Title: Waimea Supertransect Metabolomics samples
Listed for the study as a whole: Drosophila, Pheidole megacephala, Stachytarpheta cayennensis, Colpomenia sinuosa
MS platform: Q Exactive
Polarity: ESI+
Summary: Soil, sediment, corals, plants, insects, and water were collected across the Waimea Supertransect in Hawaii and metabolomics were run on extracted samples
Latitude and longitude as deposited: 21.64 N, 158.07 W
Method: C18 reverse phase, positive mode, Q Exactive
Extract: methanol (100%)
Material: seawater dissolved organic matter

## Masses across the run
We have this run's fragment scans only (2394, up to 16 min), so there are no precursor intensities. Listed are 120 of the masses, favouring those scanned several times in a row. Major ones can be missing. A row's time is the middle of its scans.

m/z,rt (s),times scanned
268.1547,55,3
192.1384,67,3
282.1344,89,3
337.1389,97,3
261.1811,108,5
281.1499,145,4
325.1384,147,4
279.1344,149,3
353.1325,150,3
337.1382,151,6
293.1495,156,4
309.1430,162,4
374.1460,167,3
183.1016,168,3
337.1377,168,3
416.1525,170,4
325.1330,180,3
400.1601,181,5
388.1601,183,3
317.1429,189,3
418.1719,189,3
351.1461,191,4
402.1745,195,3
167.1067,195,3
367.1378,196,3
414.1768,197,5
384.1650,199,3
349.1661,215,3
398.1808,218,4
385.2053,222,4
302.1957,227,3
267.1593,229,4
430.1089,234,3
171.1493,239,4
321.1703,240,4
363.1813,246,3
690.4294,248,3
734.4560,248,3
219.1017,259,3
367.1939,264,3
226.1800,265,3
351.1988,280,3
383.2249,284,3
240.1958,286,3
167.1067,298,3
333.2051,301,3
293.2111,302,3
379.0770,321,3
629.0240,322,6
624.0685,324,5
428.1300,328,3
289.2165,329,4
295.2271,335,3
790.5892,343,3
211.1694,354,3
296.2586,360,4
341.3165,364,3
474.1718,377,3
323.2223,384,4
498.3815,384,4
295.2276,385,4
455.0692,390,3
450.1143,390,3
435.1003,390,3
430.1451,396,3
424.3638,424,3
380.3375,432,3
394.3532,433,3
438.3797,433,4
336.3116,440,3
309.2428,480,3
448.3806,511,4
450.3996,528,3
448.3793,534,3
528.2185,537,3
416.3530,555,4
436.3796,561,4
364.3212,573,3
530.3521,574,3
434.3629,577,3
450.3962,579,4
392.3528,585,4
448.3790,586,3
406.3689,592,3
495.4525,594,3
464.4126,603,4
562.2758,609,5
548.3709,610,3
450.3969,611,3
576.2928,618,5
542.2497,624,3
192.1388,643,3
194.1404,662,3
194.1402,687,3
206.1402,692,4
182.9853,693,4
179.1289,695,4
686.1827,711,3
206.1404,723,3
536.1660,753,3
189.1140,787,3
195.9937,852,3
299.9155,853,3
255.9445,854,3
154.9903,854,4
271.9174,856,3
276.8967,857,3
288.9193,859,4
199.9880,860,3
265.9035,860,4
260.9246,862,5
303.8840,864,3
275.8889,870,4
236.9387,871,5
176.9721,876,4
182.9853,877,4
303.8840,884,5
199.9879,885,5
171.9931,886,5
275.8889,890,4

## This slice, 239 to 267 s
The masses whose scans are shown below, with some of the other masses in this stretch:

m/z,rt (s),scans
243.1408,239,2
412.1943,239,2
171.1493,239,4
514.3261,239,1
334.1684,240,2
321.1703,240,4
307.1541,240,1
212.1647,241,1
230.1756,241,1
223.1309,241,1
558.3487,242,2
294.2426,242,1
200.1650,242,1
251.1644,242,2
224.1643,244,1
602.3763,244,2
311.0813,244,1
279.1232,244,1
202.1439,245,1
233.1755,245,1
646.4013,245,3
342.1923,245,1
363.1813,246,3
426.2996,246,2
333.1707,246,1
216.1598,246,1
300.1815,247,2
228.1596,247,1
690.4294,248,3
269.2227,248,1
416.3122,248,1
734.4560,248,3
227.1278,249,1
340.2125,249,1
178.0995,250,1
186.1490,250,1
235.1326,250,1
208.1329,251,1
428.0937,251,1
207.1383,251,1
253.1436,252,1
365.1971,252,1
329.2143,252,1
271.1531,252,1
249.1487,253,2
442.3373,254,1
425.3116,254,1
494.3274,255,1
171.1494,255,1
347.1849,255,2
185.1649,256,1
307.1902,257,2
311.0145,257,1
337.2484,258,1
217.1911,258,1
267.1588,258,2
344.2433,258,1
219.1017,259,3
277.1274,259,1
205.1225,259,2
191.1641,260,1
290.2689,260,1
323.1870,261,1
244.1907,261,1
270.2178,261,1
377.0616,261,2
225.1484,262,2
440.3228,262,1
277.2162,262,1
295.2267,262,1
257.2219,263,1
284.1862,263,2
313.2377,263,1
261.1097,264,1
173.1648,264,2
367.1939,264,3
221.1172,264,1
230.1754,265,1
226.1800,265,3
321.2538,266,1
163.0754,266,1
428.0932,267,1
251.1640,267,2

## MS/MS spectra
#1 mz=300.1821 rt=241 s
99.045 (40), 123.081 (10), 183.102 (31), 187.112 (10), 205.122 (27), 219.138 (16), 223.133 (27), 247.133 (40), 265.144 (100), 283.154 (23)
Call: Ion C15H26NO5+, likely [M+NH4]+ of C15H22O5; structure open. Estimated probability 0.97.
Annotated peaks:
  99.045 C5H7O2+
  123.081 C8H11O+ (C7H15NO4 lost)
  183.102 C10H15O3+ (C5H11NO2 lost)
  187.112 C13H15O+
  205.122 C13H17O2+
  219.138 C14H19O2+
  223.133 C13H19O3+ (C2H7NO2 lost)
  247.133 C15H19O3+ (2 H2O + NH3 lost)
  265.144 C15H21O4+ (H2O + NH3 lost)

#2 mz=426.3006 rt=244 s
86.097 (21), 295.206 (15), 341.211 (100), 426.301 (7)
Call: Ion C27H40NO3+, likely [M+H]+ of C27H39NO3; structure open. Estimated probability 0.78.
Annotated peaks:
  86.097 C5H12N+
  295.206 C21H27O+ (C6H13NO2 lost)
  341.211 C22H29O3+ (C5H11N lost)
  426.301 C27H40NO3+ precursor

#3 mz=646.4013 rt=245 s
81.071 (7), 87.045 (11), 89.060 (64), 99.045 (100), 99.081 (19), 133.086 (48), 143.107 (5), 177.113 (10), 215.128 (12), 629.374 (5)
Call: Ion C29H60NO14+, likely [M+NH4]+ of C29H56O14; structure open. Estimated probability 0.98. Likely class: Carboxylic acids and derivatives.
Chance of each structure for C29H56O14 [M+NH4]+:
  0.21 C#CCOCCOCCOCCOCCOCCOCCOCCOCCOCCOCCOCCOCCOCCO
  0.79 none of these
Annotated peaks:
  81.071 C6H9+
  87.045 C4H7O2+
  89.060 C4H9O2+
  99.045 C5H7O2+
  99.081 C6H11O+
  133.086 C6H13O3+
  143.107 C8H15O2+
  177.113 C8H17O4+
  215.128 C11H19O4+

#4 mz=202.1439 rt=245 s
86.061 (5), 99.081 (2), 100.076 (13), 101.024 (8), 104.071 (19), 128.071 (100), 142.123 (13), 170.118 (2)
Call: Ion C10H20NO3+, likely [M+H]+ of C10H19NO3; structure open. Estimated probability 0.86. Likely class: Fatty Acyls.
Annotated peaks:
  86.061 C4H8NO+ (C6H12O2 lost)
  100.076 C5H10NO+ (C5H10O2 lost)
  101.024 C4H5O3+ (C6H15N lost)
  104.071 C4H10NO2+ (C6H10O lost)
  128.071 C6H10NO2+ (C4H10O lost)
  142.123 C8H16NO+ (C2H4O2 lost)

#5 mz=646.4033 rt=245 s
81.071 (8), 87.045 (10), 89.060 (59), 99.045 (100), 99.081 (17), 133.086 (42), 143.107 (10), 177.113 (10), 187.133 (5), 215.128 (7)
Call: Ion C29H60NO14+, likely [M+NH4]+ of C29H56O14; structure open. Estimated probability 0.99. Likely class: Carboxylic acids and derivatives.
Chance of each structure for C29H56O14 [M+NH4]+:
  0.21 C#CCOCCOCCOCCOCCOCCOCCOCCOCCOCCOCCOCCOCCOCCO
  0.79 none of these
Annotated peaks:
  81.071 C6H9+
  87.045 C4H7O2+
  89.060 C4H9O2+
  99.045 C5H7O2+
  99.081 C6H11O+
  133.086 C6H13O3+
  143.107 C8H15O2+
  177.113 C8H17O4+
  187.133 C10H19O3+

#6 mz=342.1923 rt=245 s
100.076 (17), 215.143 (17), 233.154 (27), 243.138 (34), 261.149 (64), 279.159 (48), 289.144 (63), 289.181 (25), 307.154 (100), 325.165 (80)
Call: Ion C17H28NO6+, likely [M+NH4]+ of C17H24O6; structure open. Estimated probability 0.96.
Annotated peaks:
  215.143 C15H19O+
  233.154 C15H21O2+ (C2H7NO4 lost)
  243.138 C16H19O2+
  261.149 C16H21O3+
  279.159 C16H23O4+ (CH5NO2 lost)
  289.144 C17H21O4+ (2 H2O + NH3 lost)
  307.154 C17H23O5+ (H2O + NH3 lost)

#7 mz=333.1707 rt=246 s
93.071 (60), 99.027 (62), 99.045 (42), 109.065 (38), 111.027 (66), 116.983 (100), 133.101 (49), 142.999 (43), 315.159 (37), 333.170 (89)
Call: The ion is C19H25O5+. Estimated probability 1.00.
Annotated peaks:
  93.071 C7H9+
  99.045 C5H7O2+
  109.065 C7H9O+
  116.983 C3HO5+
  133.101 C10H13+
  142.999 C5H3O5+ (C14H22 lost)
  315.159 C19H23O4+ (H2O lost)
  333.170 C19H25O5+ precursor

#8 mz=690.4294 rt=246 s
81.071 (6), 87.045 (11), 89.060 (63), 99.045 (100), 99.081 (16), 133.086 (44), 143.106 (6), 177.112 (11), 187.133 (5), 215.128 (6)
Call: Ion C31H64NO15+, likely [M+NH4]+ of C31H60O15; structure open. Estimated probability 0.99. Likely class: Organooxygen compounds.
Chance of each structure for C31H60O15 [M+NH4]+:
  0.19 C#CCOCCOCCOCCOCCOCCOCCOCCOCCOCCOCCOCCOCCOCCOCCO
  0.06 C=CC(=O)OCCOCCOCCOCCOCCOCCOCCOCCOCCOCCOCCOCCOCCOCC
  0.75 none of these
Annotated peaks:
  81.071 C6H9+
  87.045 C4H7O2+
  89.060 C4H9O2+
  99.045 C5H7O2+
  99.081 C6H11O+
  133.086 C6H13O3+
  143.106 C8H15O2+
  177.112 C8H17O4+
  187.133 C10H19O3+

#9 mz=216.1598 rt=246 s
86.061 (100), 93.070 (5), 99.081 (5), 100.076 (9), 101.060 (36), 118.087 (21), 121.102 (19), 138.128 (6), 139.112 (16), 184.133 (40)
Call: Ion C11H22NO3+, likely [M+H]+ of C11H21NO3; structure open. Estimated probability 0.96.
Chance of each structure for C11H21NO3 [M+H]+:
  0.16 Val-C6:0, CCCCCC(=O)NC(C(=O)O)C(C)C
  0.84 none of these
Annotated peaks:
  86.061 C4H8NO+ (C7H14O2 lost)
  93.070 C7H9+
  99.081 C6H11O+ (C5H11NO2 lost)
  100.076 C5H10NO+ (C6H12O2 lost)
  101.060 C5H9O2+ (C6H13NO lost)
  118.087 C5H12NO2+ (C6H10O lost)
  121.102 C9H13+
  138.128 C9H16N+ (C2H6O3 lost)
  139.112 C9H15O+ (C2H7NO2 lost)
  184.133 C10H18NO2+ (CH4O lost)

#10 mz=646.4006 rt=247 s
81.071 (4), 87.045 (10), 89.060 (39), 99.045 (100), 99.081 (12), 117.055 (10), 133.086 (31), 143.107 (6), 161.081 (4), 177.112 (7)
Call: Ion C29H60NO14+, likely [M+NH4]+ of C29H56O14; structure open. Estimated probability 0.99.
Chance of each structure for C29H56O14 [M+NH4]+:
  0.21 C#CCOCCOCCOCCOCCOCCOCCOCCOCCOCCOCCOCCOCCOCCO
  0.79 none of these
Annotated peaks:
  81.071 C6H9+
  87.045 C4H7O2+
  89.060 C4H9O2+
  99.045 C5H7O2+
  99.081 C6H11O+
  117.055 C5H9O3+
  133.086 C6H13O3+
  143.107 C8H15O2+
  177.112 C8H17O4+

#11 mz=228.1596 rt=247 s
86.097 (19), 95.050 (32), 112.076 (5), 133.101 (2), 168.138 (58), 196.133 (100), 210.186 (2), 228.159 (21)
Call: Ion C12H22NO3+, likely [M+H]+ of C12H21NO3; structure open. Estimated probability 0.75.
Annotated peaks:
  86.097 C5H12N+ (C7H10O3 lost)
  95.050 C6H7O+ (C6H15NO2 lost)
  112.076 C6H10NO+ (C6H12O2 lost)
  168.138 C10H18NO+ (C2H4O2 lost)
  196.133 C11H18NO2+ (CH4O lost)
  228.159 C12H22NO3+ precursor

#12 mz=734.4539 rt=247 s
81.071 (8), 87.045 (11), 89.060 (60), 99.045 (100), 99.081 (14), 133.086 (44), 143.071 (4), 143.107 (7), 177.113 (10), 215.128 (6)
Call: Ion C33H68NO16+, likely [M+NH4]+ of C33H64O16; structure open. Estimated probability 0.97.
Annotated peaks:
  81.071 C6H9+
  87.045 C4H7O2+
  89.060 C4H9O2+
  99.045 C5H7O2+
  99.081 C6H11O+
  133.086 C6H13O3+
  143.107 C8H15O2+
  177.113 C8H17O4+
  215.128 C11H19O4+

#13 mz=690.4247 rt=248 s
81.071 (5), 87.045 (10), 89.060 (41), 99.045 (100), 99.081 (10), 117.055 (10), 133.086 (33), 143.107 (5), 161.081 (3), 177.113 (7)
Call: Ion C31H64NO15+, likely [M+NH4]+ of C31H60O15; structure open. Estimated probability 0.99. Likely class: Organooxygen compounds.
Chance of each structure for C31H60O15 [M+NH4]+:
  0.19 C#CCOCCOCCOCCOCCOCCOCCOCCOCCOCCOCCOCCOCCOCCOCCO
  0.06 C=CC(=O)OCCOCCOCCOCCOCCOCCOCCOCCOCCOCCOCCOCCOCCOCC
  0.75 none of these
Annotated peaks:
  81.071 C6H9+
  87.045 C4H7O2+
  89.060 C4H9O2+
  99.045 C5H7O2+
  99.081 C6H11O+
  117.055 C5H9O3+
  133.086 C6H13O3+
  143.107 C8H15O2+
  177.113 C8H17O4+

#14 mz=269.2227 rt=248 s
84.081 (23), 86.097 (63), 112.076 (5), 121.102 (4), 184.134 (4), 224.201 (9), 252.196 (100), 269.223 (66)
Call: The ion is C15H29N2O2+. Estimated probability 0.98.
Annotated peaks:
  84.081 C5H10N+ (C10H19NO2 lost)
  86.097 C5H12N+ (C10H17NO2 lost)
  112.076 C6H10NO+ (C9H19NO lost)
  121.102 C9H13+ (C6H16N2O2 lost)
  184.134 C10H18NO2+ (C5H11N lost)
  224.201 C14H26NO+ (CH3NO lost)
  252.196 C15H26NO2+ (NH3 lost)
  269.223 C15H29N2O2+ precursor

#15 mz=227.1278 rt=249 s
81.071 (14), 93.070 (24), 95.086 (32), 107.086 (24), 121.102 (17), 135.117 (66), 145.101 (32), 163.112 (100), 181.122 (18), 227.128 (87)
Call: Ion C12H19O4+, likely [M+H]+ of C12H18O4; structure open. Estimated probability 0.91.
Annotated peaks:
  81.071 C6H9+ (C6H10O4 lost)
  93.070 C7H9+ (C5H10O4 lost)
  95.086 C7H11+ (C5H8O4 lost)
  107.086 C8H11+ (C4H8O4 lost)
  121.102 C9H13+ (C3H6O4 lost)
  135.117 C10H15+ (C2H4O4 lost)
  145.101 C11H13+
  163.112 C11H15O+ (CH2O2 + H2O lost)
  181.122 C11H17O2+ (CH2O2 lost)
  227.128 C12H19O4+ precursor

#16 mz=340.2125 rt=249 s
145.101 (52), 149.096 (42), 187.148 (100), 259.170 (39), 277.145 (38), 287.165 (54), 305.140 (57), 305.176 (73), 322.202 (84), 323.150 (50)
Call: Best ion formula, uncertain: C18H30NO5+. Estimated probability 0.63.
Annotated peaks:
  145.101 C11H13+ (C7H17NO5 lost)
  149.096 C10H13O+ (C8H17NO4 lost)
  187.148 C14H19+ (C4H11NO5 lost)
  259.170 C17H23O2+
  277.145 C16H21O4+
  287.165 C18H23O3+ (2 H2O + NH3 lost)
  305.176 C18H25O4+ (H2O + NH3 lost)
  322.202 C18H28NO4+ (H2O lost)

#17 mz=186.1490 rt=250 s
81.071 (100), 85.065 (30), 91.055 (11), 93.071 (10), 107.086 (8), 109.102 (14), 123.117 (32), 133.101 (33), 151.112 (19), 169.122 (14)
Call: The ion is C10H20NO2+. Estimated probability 1.00.
Annotated peaks:
  81.071 C6H9+ (C4H11NO2 lost)
  85.065 C5H9O+ (C5H11NO lost)
  91.055 C7H7+
  93.071 C7H9+
  107.086 C8H11+
  109.102 C8H13+ (C2H7NO2 lost)
  123.117 C9H15+ (CH5NO2 lost)
  133.101 C10H13+ (2 H2O + NH3 lost)
  151.112 C10H15O+ (H2O + NH3 lost)
  169.122 C10H17O2+ (NH3 lost)

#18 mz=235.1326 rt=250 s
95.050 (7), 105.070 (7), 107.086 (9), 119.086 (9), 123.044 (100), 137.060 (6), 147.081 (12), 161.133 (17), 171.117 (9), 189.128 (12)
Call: The ion is C14H19O3+. Estimated probability 1.00.
Annotated peaks:
  95.050 C6H7O+ (C8H12O2 lost)
  105.070 C8H9+ (C6H10O3 lost)
  107.086 C8H11+ (C6H8O3 lost)
  119.086 C9H11+ (C5H8O3 lost)
  123.044 C7H7O2+ (C7H12O lost)
  137.060 C8H9O2+ (C6H10O lost)
  147.081 C10H11O+ (C4H8O2 lost)
  161.133 C12H17+ (C2H2O3 lost)
  171.117 C13H15+ (CH2O2 + H2O lost)
  189.128 C13H17O+ (CH2O2 lost)

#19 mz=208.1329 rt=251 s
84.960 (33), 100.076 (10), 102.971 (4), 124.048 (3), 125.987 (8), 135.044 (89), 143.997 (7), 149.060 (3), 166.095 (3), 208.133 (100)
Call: The ion is C12H18NO2+. Estimated probability 1.00. Likely class: Benzene and substituted derivatives.
Annotated peaks:
  100.076 C5H10NO+ (C7H8O lost)
  135.044 C8H7O2+ (C4H11N lost)
  208.133 C12H18NO2+ precursor

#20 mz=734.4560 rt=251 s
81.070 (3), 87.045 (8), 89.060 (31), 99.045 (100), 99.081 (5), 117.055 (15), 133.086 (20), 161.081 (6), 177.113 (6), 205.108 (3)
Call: Ion C33H68NO16+, likely [M+NH4]+ of C33H64O16; structure open. Estimated probability 0.95.
Annotated peaks:
  87.045 C4H7O2+
  89.060 C4H9O2+
  99.045 C5H7O2+
  99.081 C6H11O+
  117.055 C5H9O3+
  133.086 C6H13O3+
  161.081 C7H13O4+
  177.113 C8H17O4+

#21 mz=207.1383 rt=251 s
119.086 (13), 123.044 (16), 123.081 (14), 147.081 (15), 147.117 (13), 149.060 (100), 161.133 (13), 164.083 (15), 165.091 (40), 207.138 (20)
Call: The ion is C13H19O2+. Estimated probability 1.00.
Annotated peaks:
  119.086 C9H11+ (C4H8O2 lost)
  123.044 C7H7O2+ (C6H12 lost)
  123.081 C8H11O+ (C5H8O lost)
  147.081 C10H11O+ (C3H8O lost)
  147.117 C11H15+ (C2H4O2 lost)
  149.060 C9H9O2+ (C4H10 lost)
  161.133 C12H17+ (CH2O2 lost)
  164.083 C10H12O2+•
  165.091 C10H13O2+ (C3H6 lost)
  207.138 C13H19O2+ precursor

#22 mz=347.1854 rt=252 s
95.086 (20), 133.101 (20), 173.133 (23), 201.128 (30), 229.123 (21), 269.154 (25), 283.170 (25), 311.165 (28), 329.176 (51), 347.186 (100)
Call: The ion is C20H27O5+. Estimated probability 1.00.
Annotated peaks:
  95.086 C7H11+
  133.101 C10H13+
  173.133 C13H17+ (C7H10O5 lost)
  201.128 C14H17O+ (C6H10O4 lost)
  229.123 C15H17O2+ (C5H10O3 lost)
  269.154 C18H21O2+ (C2H6O3 lost)
  283.170 C19H23O2+ (CH2O2 + H2O lost)
  311.165 C20H23O3+ (2 H2O lost)
  329.176 C20H25O4+ (H2O lost)
  347.186 C20H27O5+ precursor

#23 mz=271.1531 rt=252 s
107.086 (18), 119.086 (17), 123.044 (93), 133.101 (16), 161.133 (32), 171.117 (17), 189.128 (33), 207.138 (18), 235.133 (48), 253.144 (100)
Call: Ion C14H23O5+, likely [M+H]+ of C14H22O5; structure open. Estimated probability 0.99.
Annotated peaks:
  107.086 C8H11+ (C6H12O5 lost)
  119.086 C9H11+ (C5H12O5 lost)
  123.044 C7H7O2+ (C7H16O3 lost)
  133.101 C10H13+ (C4H10O5 lost)
  161.133 C12H17+ (C2H6O5 lost)
  171.117 C13H15+
  189.128 C13H17O+
  207.138 C13H19O2+ (CH2O2 + H2O lost)
  235.133 C14H19O3+ (2 H2O lost)
  253.144 C14H21O4+ (H2O lost)

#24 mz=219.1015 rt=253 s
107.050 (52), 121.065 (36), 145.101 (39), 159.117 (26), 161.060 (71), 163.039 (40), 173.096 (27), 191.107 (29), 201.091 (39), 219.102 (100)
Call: The ion is C13H15O3+. Estimated probability 1.00.
Annotated peaks:
  107.050 C7H7O+ (C6H8O2 lost)
  121.065 C8H9O+ (C5H6O2 lost)
  145.101 C11H13+ (C2H2O3 lost)
  161.060 C10H9O2+ (C3H6O lost)
  163.039 C9H7O3+ (C4H8 lost)
  173.096 C12H13O+ (CH2O2 lost)
  191.107 C12H15O2+ (CO lost)
  201.091 C13H13O2+ (H2O lost)
  219.102 C13H15O3+ precursor

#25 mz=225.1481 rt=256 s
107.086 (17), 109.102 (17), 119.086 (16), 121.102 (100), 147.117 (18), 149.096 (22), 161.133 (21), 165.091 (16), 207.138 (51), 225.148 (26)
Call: Ion C13H21O3+, likely [M+H]+ of C13H20O3; structure open. Estimated probability 0.91.
Annotated peaks:
  107.086 C8H11+ (C5H10O3 lost)
  109.102 C8H13+ (C5H8O3 lost)
  119.086 C9H11+ (C4H10O3 lost)
  121.102 C9H13+ (C4H8O3 lost)
  147.117 C11H15+ (C2H6O3 lost)
  149.096 C10H13O+ (C3H8O2 lost)
  161.133 C12H17+ (CH2O2 + H2O lost)
  165.091 C10H13O2+ (C3H8O lost)
  207.138 C13H19O2+ (H2O lost)
  225.148 C13H21O3+ precursor

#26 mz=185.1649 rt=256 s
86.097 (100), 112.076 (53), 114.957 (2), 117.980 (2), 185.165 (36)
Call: The ion is C10H21N2O+. Estimated probability 1.00.
Annotated peaks:
  86.097 C5H12N+ (C5H9NO lost)
  112.076 C6H10NO+ (C4H11N lost)
  185.165 C10H21N2O+ precursor

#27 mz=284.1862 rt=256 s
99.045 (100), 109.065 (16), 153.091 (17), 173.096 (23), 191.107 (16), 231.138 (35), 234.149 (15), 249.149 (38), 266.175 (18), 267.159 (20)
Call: The ion is C15H26NO4+. Estimated probability 1.00.
Annotated peaks:
  99.045 C5H7O2+ (C10H19NO2 lost)
  109.065 C7H9O+ (C8H17NO3 lost)
  153.091 C9H13O2+ (C6H13NO2 lost)
  173.096 C12H13O+
  191.107 C12H15O2+
  231.138 C15H19O2+ (2 H2O + NH3 lost)
  234.149 C14H20NO2+
  249.149 C15H21O3+ (H2O + NH3 lost)
  267.159 C15H23O4+ (NH3 lost)

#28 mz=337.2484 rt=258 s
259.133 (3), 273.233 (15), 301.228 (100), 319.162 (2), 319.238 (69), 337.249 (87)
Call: Ion C19H33N2O3+, likely [M+H]+ of C19H32N2O3; structure open. Estimated probability 0.75.
Chance of each structure for C19H32N2O3 [M+H]+:
  0.27 CCCCCC(O)C=CC1C2CC(NN2)C1C=CCCCC(=O)O
  0.09 11-hydroxy-4-(1H-pyrrol-2-ylamino)pentadec-2-enoic acid, CCCCC(O)CCCCCCC(C=CC(=O)O)Nc1ccc[nH]1
  0.06 8-(5-octyl-2-oxoimidazol-4-yl)octanoic acid, CCCCCCCCC1=NC(=O)N=C1CCCCCCCC(=O)O
  0.58 none of these
Annotated peaks:
  273.233 C18H29N2+ (CH2O2 + H2O lost)
  301.228 C19H29N2O+ (2 H2O lost)
  319.238 C19H31N2O2+ (H2O lost)
  337.249 C19H33N2O3+ precursor

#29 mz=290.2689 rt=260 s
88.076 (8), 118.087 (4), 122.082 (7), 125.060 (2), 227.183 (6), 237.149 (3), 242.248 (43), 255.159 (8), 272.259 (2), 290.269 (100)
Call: Best ion formula, uncertain: C16H36NO3+. Estimated probability 0.70.
Annotated peaks:
  88.076 C4H10NO+
  118.087 C5H12NO2+ (C11H24O lost)
  122.082 C4H12NO3+ (C12H24 lost)
  242.248 C15H32NO+ (CH4O2 lost)
  272.259 C16H34NO2+ (H2O lost)
  290.269 C16H36NO3+ precursor

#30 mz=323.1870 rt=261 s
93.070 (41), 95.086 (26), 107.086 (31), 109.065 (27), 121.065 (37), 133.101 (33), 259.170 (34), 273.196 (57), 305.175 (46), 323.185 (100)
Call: The ion is C18H27O5+. Estimated probability 1.00.
Annotated peaks:
  93.070 C7H9+
  95.086 C7H11+
  107.086 C8H11+
  109.065 C7H9O+
  121.065 C8H9O+
  133.101 C10H13+ (C8H14O5 lost)
  259.170 C17H23O2+ (CH2O2 + H2O lost)
  305.175 C18H25O4+ (H2O lost)
  323.185 C18H27O5+ precursor

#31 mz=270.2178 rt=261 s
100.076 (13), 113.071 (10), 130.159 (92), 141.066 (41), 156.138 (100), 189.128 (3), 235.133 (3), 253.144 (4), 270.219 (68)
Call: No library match. Formula candidates: C14H28N3O2+ 0.75. The first would be C14H27N3O2 as [M+H]+. Assuming C14H28N3O2+: fragments: 156.138 C9H18NO+, 141.066 C6H9N2O2+, 130.159 C8H20N+, 113.071 C5H9N2O+, 100.076 C5H10NO+.

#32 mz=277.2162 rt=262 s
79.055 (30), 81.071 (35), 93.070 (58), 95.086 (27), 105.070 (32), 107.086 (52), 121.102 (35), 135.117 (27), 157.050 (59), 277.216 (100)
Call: The ion is C18H29O2+. Estimated probability 1.00.
Annotated peaks:
  79.055 C6H7+ (C12H22O2 lost)
  81.071 C6H9+ (C12H20O2 lost)
  93.070 C7H9+ (C11H20O2 lost)
  95.086 C7H11+ (C11H18O2 lost)
  105.070 C8H9+ (C10H20O2 lost)
  107.086 C8H11+ (C10H18O2 lost)
  121.102 C9H13+ (C9H16O2 lost)
  135.117 C10H15+ (C8H14O2 lost)
  277.216 C18H29O2+ precursor

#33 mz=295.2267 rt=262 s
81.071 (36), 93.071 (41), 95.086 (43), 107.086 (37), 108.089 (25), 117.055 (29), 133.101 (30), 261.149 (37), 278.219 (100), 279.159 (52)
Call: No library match. No formula scored well. Low-mass fragments fit 133.101 C10H13+, 117.055 C5H9O3+, 107.086 C8H11+, 95.086 C7H11+, 93.071 C7H9+, 81.071 C6H9+.

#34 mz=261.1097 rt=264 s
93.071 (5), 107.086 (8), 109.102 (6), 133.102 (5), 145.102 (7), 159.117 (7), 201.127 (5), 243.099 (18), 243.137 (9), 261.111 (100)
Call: Best ion formula, uncertain: C13H18NaO4+. Estimated probability 0.81.
Annotated peaks:
  93.071 C7H9+ (C6H9NaO4 lost)
  107.086 C8H11+ (C5H7NaO4 lost)
  109.102 C8H13+ (C5H5NaO4 lost)
  133.102 C10H13+ (C3H5NaO4 lost)
  145.102 C11H13+ (C2H5NaO4 lost)
  159.117 C12H15+ (CH3NaO4 lost)
  243.099 C13H16NaO3+ (H2O lost)
  261.111 C13H18NaO4+ precursor

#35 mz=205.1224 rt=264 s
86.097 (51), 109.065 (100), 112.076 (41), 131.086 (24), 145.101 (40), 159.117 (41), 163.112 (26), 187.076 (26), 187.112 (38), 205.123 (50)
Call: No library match. No formula scored well. Losses from the precursor: H2O to 187.112, C2H2O to 163.112, CH2O2 to 159.117, C2H4O2 to 145.101. Low-mass fragments fit 159.117 C12H15+, 145.101 C11H13+, 131.086 C10H11+, 109.065 C7H9O+, 86.097 C5H12N+.

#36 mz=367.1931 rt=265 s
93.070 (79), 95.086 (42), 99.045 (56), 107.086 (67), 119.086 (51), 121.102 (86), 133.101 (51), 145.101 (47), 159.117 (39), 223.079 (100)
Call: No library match. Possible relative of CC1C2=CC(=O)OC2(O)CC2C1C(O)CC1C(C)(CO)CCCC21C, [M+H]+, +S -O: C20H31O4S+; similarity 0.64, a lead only. Formula candidates: C20H31O4S+ 0.09. Low-mass fragments fit 159.117 C12H15+, 145.101 C11H13+, 133.101 C10H13+, 121.102 C9H13+, 119.086 C9H11+, 107.086 C8H11+, 99.045 C5H7O2+, 95.086 C7H11+, 93.070 C7H9+.

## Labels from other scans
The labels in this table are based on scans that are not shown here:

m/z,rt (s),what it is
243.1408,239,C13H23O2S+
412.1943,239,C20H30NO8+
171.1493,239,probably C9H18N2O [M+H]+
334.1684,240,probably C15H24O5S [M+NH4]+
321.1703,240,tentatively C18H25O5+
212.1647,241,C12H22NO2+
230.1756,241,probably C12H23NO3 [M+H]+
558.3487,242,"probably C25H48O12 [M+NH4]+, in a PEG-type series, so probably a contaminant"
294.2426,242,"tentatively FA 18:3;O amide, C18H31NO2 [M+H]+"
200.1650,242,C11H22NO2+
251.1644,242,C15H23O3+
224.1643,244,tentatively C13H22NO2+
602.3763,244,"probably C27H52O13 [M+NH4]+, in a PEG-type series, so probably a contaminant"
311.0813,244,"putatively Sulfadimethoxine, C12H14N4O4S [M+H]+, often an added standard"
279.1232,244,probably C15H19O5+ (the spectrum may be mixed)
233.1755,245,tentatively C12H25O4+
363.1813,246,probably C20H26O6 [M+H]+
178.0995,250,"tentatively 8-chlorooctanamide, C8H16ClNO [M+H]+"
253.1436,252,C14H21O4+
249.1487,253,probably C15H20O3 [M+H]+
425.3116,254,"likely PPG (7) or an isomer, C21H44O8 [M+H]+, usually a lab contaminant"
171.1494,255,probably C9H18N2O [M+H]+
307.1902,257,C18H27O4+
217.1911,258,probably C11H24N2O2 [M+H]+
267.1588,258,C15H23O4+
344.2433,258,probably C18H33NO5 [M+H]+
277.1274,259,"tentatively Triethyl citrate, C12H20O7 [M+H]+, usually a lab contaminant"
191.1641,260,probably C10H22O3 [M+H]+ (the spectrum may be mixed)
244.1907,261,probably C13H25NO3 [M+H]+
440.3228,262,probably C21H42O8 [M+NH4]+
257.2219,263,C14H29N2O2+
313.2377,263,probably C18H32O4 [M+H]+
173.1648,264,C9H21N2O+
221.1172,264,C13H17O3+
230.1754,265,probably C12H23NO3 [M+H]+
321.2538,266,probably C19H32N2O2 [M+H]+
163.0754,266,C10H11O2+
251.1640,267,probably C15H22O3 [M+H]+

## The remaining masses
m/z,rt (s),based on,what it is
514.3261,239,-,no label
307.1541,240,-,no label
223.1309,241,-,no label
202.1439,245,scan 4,probably C10H19NO3 [M+H]+
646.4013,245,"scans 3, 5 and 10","probably C29H56O14 [M+NH4]+, in a PEG-type series, so probably a contaminant"
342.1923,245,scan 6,probably C17H24O6 [M+NH4]+
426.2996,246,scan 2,probably C27H39NO3 [M+H]+
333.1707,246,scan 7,C19H25O5+
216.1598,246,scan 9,probably C11H21NO3 [M+H]+
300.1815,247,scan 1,probably C15H22O5 [M+NH4]+
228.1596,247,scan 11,probably C12H21NO3 [M+H]+
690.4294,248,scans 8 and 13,"probably C31H60O15 [M+NH4]+, in a PEG-type series, so probably a contaminant"
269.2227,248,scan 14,C15H29N2O2+
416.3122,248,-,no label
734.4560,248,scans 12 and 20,"probably C33H64O16 [M+NH4]+, in a PEG-type series, so probably a contaminant"
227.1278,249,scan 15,probably C12H18O4 [M+H]+
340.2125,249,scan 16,tentatively C18H30NO5+
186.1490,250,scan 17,C10H20NO2+
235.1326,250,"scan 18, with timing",probably [M+H-2H2O]+ of the molecule that gives 271.1531 (C14H22O5)
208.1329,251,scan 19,C12H18NO2+
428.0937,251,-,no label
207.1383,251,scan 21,C13H19O2+
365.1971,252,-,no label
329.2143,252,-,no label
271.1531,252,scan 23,probably C14H22O5 [M+H]+
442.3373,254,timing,"probably [M+NH4]+ of the molecule that gives 425.3116 (likely PPG (7) or an isomer), usually a lab contaminant"
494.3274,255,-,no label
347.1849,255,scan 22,C20H27O5+
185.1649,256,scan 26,C10H21N2O+
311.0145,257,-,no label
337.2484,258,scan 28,probably C19H32N2O3 [M+H]+
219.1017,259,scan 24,C13H15O3+
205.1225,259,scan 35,no label
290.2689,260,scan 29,tentatively C16H36NO3+
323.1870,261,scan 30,C18H27O5+
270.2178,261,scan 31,no label
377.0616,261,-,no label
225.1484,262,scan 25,probably C13H20O3 [M+H]+
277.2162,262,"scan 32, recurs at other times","C18H29O2+ (perhaps background, or a peak's tail)"
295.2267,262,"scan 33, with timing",probably [M+H-H2O]+ of the molecule that gives 313.2377 (C18H32O4)
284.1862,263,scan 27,C15H26NO4+
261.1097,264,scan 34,tentatively C13H18NaO4+
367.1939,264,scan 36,no label
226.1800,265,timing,probably [M+H-H2O]+ of the molecule that gives 244.1907 (C13H25NO3)
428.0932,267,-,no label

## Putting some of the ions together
- At 252 s, 2 masses probably come from one molecule, C14H22O5: 271.1531 [M+H]+ and 235.1326 [M+H-2H2O]+.
- At 254 s, 2 masses probably come from one molecule, likely PPG (7) or an isomer (C21H44O8), usually a lab contaminant: 425.3116 [M+H]+ and 442.3373 [M+NH4]+.
- At 261 s, 2 masses probably come from one molecule, C13H25NO3: 244.1907 [M+H]+ and 226.1800 [M+H-H2O]+.
- At 263 s, 2 masses probably come from one molecule, C18H32O4: 313.2377 [M+H]+ and 295.2267 [M+H-H2O]+.